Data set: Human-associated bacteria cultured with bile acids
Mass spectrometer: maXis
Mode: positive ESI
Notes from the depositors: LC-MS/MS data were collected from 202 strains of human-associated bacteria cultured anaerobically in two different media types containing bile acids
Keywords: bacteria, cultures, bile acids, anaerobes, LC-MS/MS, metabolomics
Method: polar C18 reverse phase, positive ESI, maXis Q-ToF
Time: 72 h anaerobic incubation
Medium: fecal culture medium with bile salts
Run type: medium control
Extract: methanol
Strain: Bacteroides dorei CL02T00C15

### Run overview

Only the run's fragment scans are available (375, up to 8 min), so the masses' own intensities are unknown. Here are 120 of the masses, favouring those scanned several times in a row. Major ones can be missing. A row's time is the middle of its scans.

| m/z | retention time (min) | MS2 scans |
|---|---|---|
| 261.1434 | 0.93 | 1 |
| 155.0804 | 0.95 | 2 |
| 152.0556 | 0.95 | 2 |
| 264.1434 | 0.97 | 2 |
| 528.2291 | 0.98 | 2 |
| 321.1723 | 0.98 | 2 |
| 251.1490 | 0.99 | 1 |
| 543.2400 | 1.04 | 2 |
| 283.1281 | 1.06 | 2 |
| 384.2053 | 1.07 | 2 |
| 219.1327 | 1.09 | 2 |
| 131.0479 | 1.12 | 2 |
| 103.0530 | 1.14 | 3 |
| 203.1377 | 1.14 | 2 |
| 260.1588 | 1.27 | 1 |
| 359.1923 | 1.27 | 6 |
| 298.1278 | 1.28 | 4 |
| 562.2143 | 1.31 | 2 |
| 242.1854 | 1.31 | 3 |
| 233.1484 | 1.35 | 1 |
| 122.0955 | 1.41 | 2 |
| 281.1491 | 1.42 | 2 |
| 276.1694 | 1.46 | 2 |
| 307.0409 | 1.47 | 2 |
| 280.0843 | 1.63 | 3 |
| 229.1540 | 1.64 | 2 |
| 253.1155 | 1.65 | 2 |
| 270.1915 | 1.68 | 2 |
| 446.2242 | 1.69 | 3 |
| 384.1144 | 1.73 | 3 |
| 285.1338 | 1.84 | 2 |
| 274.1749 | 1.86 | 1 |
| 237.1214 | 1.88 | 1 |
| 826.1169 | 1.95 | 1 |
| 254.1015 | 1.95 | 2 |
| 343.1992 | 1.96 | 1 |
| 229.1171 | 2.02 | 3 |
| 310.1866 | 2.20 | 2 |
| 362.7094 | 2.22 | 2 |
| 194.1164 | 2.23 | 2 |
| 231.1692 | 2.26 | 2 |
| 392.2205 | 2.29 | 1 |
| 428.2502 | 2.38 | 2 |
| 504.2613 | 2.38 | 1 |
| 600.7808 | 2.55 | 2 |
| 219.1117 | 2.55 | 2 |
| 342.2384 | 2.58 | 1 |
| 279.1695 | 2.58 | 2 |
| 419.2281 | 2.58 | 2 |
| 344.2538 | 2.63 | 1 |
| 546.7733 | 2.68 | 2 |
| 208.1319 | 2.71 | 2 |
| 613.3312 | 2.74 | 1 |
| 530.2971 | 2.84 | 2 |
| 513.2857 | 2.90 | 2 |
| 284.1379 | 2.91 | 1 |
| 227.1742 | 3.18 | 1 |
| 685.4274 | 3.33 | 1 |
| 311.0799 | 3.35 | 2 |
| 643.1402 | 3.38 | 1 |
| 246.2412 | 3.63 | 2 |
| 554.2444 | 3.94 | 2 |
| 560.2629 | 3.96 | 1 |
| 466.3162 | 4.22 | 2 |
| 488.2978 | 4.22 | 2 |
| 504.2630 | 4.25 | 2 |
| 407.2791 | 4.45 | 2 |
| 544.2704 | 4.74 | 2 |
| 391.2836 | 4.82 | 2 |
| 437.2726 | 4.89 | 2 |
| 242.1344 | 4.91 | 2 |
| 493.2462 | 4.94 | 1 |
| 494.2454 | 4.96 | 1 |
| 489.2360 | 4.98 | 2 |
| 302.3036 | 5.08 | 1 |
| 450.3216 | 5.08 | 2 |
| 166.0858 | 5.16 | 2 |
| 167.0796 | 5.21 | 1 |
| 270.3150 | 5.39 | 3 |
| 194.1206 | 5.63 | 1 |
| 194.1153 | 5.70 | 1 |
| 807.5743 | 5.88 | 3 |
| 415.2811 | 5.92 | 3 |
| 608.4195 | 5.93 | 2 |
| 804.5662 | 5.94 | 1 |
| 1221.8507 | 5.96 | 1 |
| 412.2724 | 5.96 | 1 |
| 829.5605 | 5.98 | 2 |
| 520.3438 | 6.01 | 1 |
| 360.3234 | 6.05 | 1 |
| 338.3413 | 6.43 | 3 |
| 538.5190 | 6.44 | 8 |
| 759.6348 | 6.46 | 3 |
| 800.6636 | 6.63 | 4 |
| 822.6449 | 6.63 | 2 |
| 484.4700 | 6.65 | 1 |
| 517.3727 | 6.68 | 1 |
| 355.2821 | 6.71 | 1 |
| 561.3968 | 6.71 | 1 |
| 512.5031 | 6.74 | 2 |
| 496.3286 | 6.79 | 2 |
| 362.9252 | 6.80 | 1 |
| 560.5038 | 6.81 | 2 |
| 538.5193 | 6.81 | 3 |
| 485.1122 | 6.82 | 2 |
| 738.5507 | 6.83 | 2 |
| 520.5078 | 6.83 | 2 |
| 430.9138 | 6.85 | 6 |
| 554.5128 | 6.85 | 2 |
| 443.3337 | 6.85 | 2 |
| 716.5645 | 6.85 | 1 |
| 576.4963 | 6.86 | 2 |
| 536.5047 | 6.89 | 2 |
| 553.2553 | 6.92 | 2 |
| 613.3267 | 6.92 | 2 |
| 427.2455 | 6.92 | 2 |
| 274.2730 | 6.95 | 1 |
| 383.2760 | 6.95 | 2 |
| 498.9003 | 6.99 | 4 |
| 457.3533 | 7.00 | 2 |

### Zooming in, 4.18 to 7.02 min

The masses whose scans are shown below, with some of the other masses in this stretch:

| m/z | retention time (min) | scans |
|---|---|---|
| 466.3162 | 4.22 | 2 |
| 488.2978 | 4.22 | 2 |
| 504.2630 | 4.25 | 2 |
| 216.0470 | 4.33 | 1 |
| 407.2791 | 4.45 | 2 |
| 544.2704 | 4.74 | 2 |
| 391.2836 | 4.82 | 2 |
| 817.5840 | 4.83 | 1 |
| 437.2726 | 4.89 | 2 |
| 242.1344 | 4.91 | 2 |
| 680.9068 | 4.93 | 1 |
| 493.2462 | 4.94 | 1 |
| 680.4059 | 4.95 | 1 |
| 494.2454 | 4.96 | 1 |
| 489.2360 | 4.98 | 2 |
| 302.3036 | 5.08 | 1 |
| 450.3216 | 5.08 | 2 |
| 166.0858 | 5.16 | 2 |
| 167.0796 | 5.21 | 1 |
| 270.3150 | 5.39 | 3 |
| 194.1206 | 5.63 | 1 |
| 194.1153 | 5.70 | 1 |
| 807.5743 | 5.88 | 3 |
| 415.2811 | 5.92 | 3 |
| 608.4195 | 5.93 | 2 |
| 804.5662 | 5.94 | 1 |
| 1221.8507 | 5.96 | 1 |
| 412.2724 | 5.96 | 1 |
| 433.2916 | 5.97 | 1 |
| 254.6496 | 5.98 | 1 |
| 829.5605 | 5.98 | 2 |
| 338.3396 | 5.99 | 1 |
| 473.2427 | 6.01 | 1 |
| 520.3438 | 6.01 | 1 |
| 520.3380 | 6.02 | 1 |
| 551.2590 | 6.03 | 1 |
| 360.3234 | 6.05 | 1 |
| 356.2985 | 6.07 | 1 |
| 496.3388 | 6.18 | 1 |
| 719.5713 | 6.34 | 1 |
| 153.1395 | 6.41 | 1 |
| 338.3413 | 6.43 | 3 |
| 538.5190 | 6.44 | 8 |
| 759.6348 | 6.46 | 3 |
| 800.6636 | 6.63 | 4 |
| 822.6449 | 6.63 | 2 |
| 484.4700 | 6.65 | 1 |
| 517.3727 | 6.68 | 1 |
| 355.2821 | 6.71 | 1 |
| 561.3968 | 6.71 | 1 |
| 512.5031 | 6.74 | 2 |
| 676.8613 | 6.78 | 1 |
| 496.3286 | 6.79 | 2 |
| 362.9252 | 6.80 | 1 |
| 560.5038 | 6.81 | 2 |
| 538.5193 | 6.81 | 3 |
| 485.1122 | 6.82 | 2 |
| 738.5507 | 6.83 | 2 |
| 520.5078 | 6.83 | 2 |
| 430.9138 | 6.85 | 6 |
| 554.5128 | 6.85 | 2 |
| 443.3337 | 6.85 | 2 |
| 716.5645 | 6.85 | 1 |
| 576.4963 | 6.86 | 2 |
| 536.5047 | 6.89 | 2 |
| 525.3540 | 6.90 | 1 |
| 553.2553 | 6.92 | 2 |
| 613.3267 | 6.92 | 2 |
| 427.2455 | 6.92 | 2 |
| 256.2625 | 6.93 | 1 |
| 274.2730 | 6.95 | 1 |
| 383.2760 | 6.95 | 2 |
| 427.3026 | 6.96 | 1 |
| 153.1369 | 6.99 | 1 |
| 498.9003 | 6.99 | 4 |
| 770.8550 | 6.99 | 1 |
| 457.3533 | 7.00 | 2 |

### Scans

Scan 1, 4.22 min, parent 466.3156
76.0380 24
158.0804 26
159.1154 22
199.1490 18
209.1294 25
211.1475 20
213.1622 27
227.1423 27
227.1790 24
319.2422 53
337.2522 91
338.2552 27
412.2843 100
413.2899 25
Tentative: glycocholic acid (C26H43NO6, [M+H]+), CC(CCC(=O)NCC(=O)O)C1CCC2C3C(O)CC4CC(O)CCC4(C)C3CC(O)C12C, or a close isomer. Belongs to Steroids and steroid derivatives.
Assigned peaks:
- 158.0804 C7H12NO3+
- 199.1490 C15H19+
- 211.1475 C16H19+
- 227.1423 C16H19O+
- 227.1790 C17H23+
- 319.2422 C24H31+
- 337.2522 C24H33O+
- 412.2843 C26H38NO3+

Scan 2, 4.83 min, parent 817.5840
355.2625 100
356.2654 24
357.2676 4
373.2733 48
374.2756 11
Ion formula C48H81O10+; adduct and structure open. Likely class: Steroids and steroid derivatives.
Assigned peaks:
- 355.2625 C24H35O2+
- 373.2733 C24H37O3+

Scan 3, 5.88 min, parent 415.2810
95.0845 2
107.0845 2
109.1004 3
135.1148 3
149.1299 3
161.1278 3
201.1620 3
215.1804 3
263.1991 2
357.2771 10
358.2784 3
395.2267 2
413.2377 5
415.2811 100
Ion formula C24H40NaO4+; adduct and structure open. Possibly formed in the source.
Assigned peaks:
- 95.0845 C7H11+
- 109.1004 C8H13+
- 215.1804 C16H23+
- 415.2811 C24H40NaO4+ precursor

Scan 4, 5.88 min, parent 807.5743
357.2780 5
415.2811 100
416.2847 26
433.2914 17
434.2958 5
Ion formula C48H80NaO8+; adduct and structure open. Likely class: Steroids and steroid derivatives.
Assigned peaks:
- 415.2811 C24H40NaO4+

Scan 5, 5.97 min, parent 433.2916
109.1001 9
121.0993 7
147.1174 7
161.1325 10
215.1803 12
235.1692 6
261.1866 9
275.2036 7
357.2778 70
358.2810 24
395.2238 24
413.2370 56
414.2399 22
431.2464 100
Ion formula C24H42NaO5+; adduct and structure open. This ion alone may not settle the call. Much of the strong signal is not assigned to this ion.

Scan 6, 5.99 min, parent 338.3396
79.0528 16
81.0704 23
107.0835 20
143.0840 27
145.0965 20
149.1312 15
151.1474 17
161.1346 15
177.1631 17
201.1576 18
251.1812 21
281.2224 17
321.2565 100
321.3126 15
Ion formula C22H44NO+; adduct and structure open. A better scan would help confirm this. Much of the strong signal is not assigned to this ion.

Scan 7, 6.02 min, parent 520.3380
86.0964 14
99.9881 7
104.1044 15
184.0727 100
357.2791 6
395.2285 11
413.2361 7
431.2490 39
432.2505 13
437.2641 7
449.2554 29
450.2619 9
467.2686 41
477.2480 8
Ion C26H51NO7P+, likely [M+H]+ of C26H50NO7P; structure open. Likely class: Glycerophospholipids.
Assigned peaks:
- 86.0964 C5H12N+
- 184.0727 C5H15NO4P+
- 357.2791 C24H37O2+
- 437.2641 C21H42O7P+
- 450.2619 C21H41NO7P+

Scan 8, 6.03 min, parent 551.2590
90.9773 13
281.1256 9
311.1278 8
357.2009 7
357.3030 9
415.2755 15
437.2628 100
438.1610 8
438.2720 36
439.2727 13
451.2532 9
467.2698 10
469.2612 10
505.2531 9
Best ion formula, uncertain: C30H40NaO8+. A better scan would help confirm this.

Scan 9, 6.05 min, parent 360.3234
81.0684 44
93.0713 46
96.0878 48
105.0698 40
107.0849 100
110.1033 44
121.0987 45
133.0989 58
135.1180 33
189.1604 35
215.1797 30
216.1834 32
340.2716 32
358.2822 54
Ion formula C22H43NNaO+; adduct and structure open. This ion alone may not settle the call. Much of the strong signal is not assigned to this ion.

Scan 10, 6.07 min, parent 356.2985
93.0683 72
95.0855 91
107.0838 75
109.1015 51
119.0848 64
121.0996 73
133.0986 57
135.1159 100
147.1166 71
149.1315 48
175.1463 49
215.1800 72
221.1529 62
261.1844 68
By mass alone: 147.1166 C11H15+, 135.1159 C10H15+, 119.0848 C9H11+, 109.1015 C8H13+, 95.0855 C7H11+.

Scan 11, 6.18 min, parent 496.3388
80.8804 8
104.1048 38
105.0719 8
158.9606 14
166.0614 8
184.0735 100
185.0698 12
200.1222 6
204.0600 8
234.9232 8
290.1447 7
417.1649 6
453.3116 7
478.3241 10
Ion formula C24H51NO7P+; adduct and structure open. Likely class: Glycerophospholipids.
Assigned peaks:
- 184.0735 C5H15NO4P+

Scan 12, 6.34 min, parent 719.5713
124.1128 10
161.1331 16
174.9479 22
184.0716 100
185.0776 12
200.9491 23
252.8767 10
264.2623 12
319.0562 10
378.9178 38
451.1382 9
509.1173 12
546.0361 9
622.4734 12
Best ion formula, uncertain: C39H80N2O7P+.

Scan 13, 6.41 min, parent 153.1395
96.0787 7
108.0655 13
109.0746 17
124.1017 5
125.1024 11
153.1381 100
Best ion formula, uncertain: C9H17N2+.

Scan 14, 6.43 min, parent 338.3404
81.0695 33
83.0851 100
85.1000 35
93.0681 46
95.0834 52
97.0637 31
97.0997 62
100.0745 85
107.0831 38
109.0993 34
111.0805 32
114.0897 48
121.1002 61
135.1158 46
Ion formula C22H44NO+; adduct and structure open. A better scan would help confirm this.

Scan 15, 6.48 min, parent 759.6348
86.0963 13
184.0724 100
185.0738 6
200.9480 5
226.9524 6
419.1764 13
sphingomyelin; SM 38:1;O2; C43H87N2O6P; [M+H]+.
Assigned peaks:
- 86.0963 C5H12N+
- 184.0724 C5H15NO4P+

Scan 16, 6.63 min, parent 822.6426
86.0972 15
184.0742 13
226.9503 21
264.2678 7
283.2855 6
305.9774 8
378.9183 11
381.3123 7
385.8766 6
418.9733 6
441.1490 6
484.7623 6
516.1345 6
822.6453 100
By mass alone: 86.0972 C5H12N+.

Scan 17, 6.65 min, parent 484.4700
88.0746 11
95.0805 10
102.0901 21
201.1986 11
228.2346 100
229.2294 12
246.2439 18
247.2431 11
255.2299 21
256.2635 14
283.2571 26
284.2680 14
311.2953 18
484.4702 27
Best ion formula, uncertain: C30H62NO3+. A better scan would help confirm this. Much of the strong signal is not assigned to this ion.

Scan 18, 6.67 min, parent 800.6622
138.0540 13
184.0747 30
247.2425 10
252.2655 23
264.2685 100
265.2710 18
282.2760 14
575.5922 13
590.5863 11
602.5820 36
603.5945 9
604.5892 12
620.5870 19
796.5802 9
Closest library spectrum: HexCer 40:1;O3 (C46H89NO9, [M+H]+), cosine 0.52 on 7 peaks; too weak to name it.

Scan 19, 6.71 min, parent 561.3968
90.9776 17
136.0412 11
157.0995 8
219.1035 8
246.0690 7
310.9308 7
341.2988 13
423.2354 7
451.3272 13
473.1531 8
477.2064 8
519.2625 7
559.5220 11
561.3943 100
Best ion formula, uncertain: C28H58NaO9+. A better scan would help confirm this.

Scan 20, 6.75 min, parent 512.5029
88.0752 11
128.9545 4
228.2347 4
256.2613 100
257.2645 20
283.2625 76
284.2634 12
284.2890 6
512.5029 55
Ion formula C32H66NO3+; adduct and structure open. A better scan would help confirm this.

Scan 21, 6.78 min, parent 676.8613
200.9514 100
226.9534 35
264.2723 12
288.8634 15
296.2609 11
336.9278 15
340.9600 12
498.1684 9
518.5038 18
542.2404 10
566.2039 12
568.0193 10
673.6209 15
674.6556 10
Reads as inorganic or metal-containing ion. A better scan would help confirm this.

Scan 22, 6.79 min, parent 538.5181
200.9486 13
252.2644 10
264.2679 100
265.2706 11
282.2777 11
[M+H]+ of Cer 18:1;O2/16:0, C34H67NO3 (rule-based lipid annotation).
Assigned peaks:
- 264.2679 C18H34N+
- 282.2777 C18H36NO+

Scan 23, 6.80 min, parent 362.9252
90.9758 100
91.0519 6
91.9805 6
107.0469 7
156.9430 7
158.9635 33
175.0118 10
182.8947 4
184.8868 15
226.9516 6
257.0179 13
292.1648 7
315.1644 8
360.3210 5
Reads as salt cluster ion.

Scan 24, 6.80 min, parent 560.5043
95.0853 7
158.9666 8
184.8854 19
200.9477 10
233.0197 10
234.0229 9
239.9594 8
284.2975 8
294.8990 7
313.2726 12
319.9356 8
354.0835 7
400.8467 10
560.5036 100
Elutes with scan 22, and together they fit one molecule, C34H67NO3, as [M+H]+ there and [M+Na]+ here. That would make the ion C34H67NNaO3+.

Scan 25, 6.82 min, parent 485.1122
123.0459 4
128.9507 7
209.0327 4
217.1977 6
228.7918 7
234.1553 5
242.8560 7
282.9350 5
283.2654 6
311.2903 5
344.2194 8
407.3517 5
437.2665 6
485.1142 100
Ion formula C23H21F3N2NaO3S+; adduct and structure open. This ion alone may not settle the call.

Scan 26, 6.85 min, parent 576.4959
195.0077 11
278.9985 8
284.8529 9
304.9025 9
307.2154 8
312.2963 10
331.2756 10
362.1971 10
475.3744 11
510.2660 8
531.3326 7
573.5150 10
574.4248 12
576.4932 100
Ion formula C34H67NNaO4+; adduct and structure open. This ion alone may not settle the call.

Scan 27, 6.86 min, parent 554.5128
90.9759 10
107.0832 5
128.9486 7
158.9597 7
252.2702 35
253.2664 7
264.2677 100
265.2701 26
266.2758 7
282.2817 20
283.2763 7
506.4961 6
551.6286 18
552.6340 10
Ion formula C34H68NO4+; adduct and structure open. A better scan would help confirm this.

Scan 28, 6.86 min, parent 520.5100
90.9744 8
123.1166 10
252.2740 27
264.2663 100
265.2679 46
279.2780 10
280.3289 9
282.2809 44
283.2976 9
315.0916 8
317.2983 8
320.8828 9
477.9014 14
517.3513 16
ceramide; Cer 18:1;O2/16:0; C34H67NO3; [M+H-H2O]+.
Assigned peaks:
- 123.1166 C9H15+

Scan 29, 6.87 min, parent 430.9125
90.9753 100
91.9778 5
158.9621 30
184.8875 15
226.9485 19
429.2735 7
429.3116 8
Reads as salt cluster ion.

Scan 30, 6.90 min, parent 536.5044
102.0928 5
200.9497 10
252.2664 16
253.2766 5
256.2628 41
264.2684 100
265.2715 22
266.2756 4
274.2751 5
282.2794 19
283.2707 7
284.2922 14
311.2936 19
Lipid: Cer 18:1;O2/16:1 (C34H65NO3, [M+H]+).
Assigned peaks:
- 256.2628 C16H34NO+
- 264.2684 C18H34N+
- 274.2751 C16H36NO2+
- 282.2794 C18H36NO+
- 311.2936 C20H39O2+

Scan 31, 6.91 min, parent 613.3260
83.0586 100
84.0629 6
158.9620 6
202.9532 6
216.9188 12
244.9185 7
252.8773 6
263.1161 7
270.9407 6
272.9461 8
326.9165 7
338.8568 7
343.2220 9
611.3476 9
Best ion formula, uncertain: C34H37N12+. A better scan would help confirm this. Much of the strong signal is not assigned to this ion.

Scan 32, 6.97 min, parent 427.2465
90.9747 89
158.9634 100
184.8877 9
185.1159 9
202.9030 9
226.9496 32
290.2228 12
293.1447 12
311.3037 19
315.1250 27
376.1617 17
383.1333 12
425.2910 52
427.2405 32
Best ion formula, uncertain: C24H36NaO5+. A better scan would help confirm this. Much of the strong signal is not assigned to this ion.

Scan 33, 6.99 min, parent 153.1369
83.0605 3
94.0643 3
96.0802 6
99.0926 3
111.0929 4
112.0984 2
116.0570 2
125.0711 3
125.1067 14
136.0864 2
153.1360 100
Neutral losses: C2H4 to 125.1067, C3H9N to 94.0643. By mass alone: 125.1067 C7H13N2+, 96.0802 C6H10N+, 94.0643 C6H8N+, 83.0605 C4H7N2+.

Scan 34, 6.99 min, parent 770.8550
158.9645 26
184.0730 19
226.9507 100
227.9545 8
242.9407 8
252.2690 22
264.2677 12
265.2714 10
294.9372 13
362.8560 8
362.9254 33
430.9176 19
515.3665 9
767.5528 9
Reads as salt cluster ion. A better scan would help confirm this.

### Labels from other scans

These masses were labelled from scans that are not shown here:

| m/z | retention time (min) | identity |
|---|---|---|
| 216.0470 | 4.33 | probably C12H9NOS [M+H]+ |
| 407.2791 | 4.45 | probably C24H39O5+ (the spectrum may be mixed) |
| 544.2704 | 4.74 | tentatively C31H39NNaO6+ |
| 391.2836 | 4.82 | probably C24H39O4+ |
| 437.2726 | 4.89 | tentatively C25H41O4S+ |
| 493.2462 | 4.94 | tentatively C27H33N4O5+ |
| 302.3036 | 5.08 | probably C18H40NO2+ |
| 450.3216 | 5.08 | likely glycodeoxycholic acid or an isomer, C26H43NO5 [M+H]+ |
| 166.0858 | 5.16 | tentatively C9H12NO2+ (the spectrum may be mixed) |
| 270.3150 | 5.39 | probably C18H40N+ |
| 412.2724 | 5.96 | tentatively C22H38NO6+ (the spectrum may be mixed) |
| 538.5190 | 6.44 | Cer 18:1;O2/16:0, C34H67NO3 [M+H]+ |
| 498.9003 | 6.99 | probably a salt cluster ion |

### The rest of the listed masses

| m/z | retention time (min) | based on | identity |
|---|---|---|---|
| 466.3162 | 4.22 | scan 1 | tentatively glycocholic acid or an isomer, C26H43NO6 [M+H]+ |
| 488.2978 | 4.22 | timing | probably [M+Na]+ of the molecule that gives 466.3162 (tentatively glycocholic acid or an isomer) |
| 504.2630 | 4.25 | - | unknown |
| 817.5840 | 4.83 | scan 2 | C48H81O10+ |
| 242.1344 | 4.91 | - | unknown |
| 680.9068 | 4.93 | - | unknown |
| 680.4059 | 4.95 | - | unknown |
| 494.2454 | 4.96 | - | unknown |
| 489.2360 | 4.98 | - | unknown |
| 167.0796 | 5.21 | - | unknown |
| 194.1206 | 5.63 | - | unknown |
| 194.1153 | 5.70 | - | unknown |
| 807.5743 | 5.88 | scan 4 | C48H80NaO8+ |
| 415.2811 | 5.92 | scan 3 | C24H40NaO4+ |
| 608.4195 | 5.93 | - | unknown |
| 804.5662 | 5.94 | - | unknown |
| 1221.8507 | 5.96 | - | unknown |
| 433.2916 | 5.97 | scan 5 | probably C24H42NaO5+ (the spectrum may be mixed) |
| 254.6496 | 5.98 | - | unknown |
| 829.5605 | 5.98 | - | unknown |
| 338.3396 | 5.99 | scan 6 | probably C22H44NO+ (the spectrum may be mixed) |
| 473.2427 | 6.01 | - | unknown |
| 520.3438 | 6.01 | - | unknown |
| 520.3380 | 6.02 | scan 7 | probably C26H50NO7P [M+H]+ |
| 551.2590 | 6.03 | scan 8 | tentatively C30H40NaO8+ |
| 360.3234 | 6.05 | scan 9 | probably C22H43NNaO+ (the spectrum may be mixed) |
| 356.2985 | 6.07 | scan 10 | unknown |
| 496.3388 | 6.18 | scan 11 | C24H51NO7P+ |
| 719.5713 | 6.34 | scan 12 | tentatively C39H80N2O7P+ |
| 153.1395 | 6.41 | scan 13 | tentatively C9H17N2+ |
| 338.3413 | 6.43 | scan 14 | probably C22H44NO+ |
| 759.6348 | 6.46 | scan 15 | SM 38:1;O2, C43H87N2O6P [M+H]+ |
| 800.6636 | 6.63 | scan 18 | unknown |
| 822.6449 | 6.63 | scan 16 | unknown |
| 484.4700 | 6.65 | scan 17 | tentatively C30H62NO3+ (the spectrum may be mixed) |
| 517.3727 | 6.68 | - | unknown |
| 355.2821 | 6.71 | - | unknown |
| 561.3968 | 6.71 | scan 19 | tentatively C28H58NaO9+ |
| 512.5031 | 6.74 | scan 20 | probably C32H66NO3+ |
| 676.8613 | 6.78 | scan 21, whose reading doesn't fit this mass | unknown |
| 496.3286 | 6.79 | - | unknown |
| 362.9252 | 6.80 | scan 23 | probably a salt cluster ion |
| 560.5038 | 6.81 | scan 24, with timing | probably [M+Na]+ of the molecule that gives 538.5193 (Cer 18:1;O2/16:0) |
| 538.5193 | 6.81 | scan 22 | Cer 18:1;O2/16:0, C34H67NO3 [M+H]+ |
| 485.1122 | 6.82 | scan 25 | probably C23H21F3N2NaO3S+ |
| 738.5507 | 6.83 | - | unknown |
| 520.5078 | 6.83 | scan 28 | Cer 18:1;O2/16:0, C34H67NO3 [M+H-H2O]+ |
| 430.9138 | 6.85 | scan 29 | probably a salt cluster ion |
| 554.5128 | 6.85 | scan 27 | probably C34H68NO4+ |
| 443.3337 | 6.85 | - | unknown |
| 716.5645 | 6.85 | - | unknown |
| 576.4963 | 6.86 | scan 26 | probably C34H67NNaO4+ |
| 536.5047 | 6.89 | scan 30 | Cer 18:1;O2/16:1, C34H65NO3 [M+H]+ |
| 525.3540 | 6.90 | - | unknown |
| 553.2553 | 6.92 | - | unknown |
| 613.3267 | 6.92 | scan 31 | tentatively C34H37N12+ (the spectrum may be mixed) |
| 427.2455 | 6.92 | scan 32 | tentatively C24H36NaO5+ (the spectrum may be mixed) |
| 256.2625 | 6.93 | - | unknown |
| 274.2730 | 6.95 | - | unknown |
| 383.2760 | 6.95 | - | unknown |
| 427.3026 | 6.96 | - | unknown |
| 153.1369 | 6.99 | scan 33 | unknown |
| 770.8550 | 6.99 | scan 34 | probably a salt cluster ion |
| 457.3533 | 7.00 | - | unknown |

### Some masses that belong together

- At 4.22 min, 2 masses probably come from one molecule, tentatively glycocholic acid or an isomer (C26H43NO6): 466.3162 [M+H]+ and 488.2978 [M+Na]+.
- At 6.81 min, 2 masses probably come from one molecule, Cer 18:1;O2/16:0 (C34H67NO3): 538.5193 [M+H]+ and 560.5038 [M+Na]+.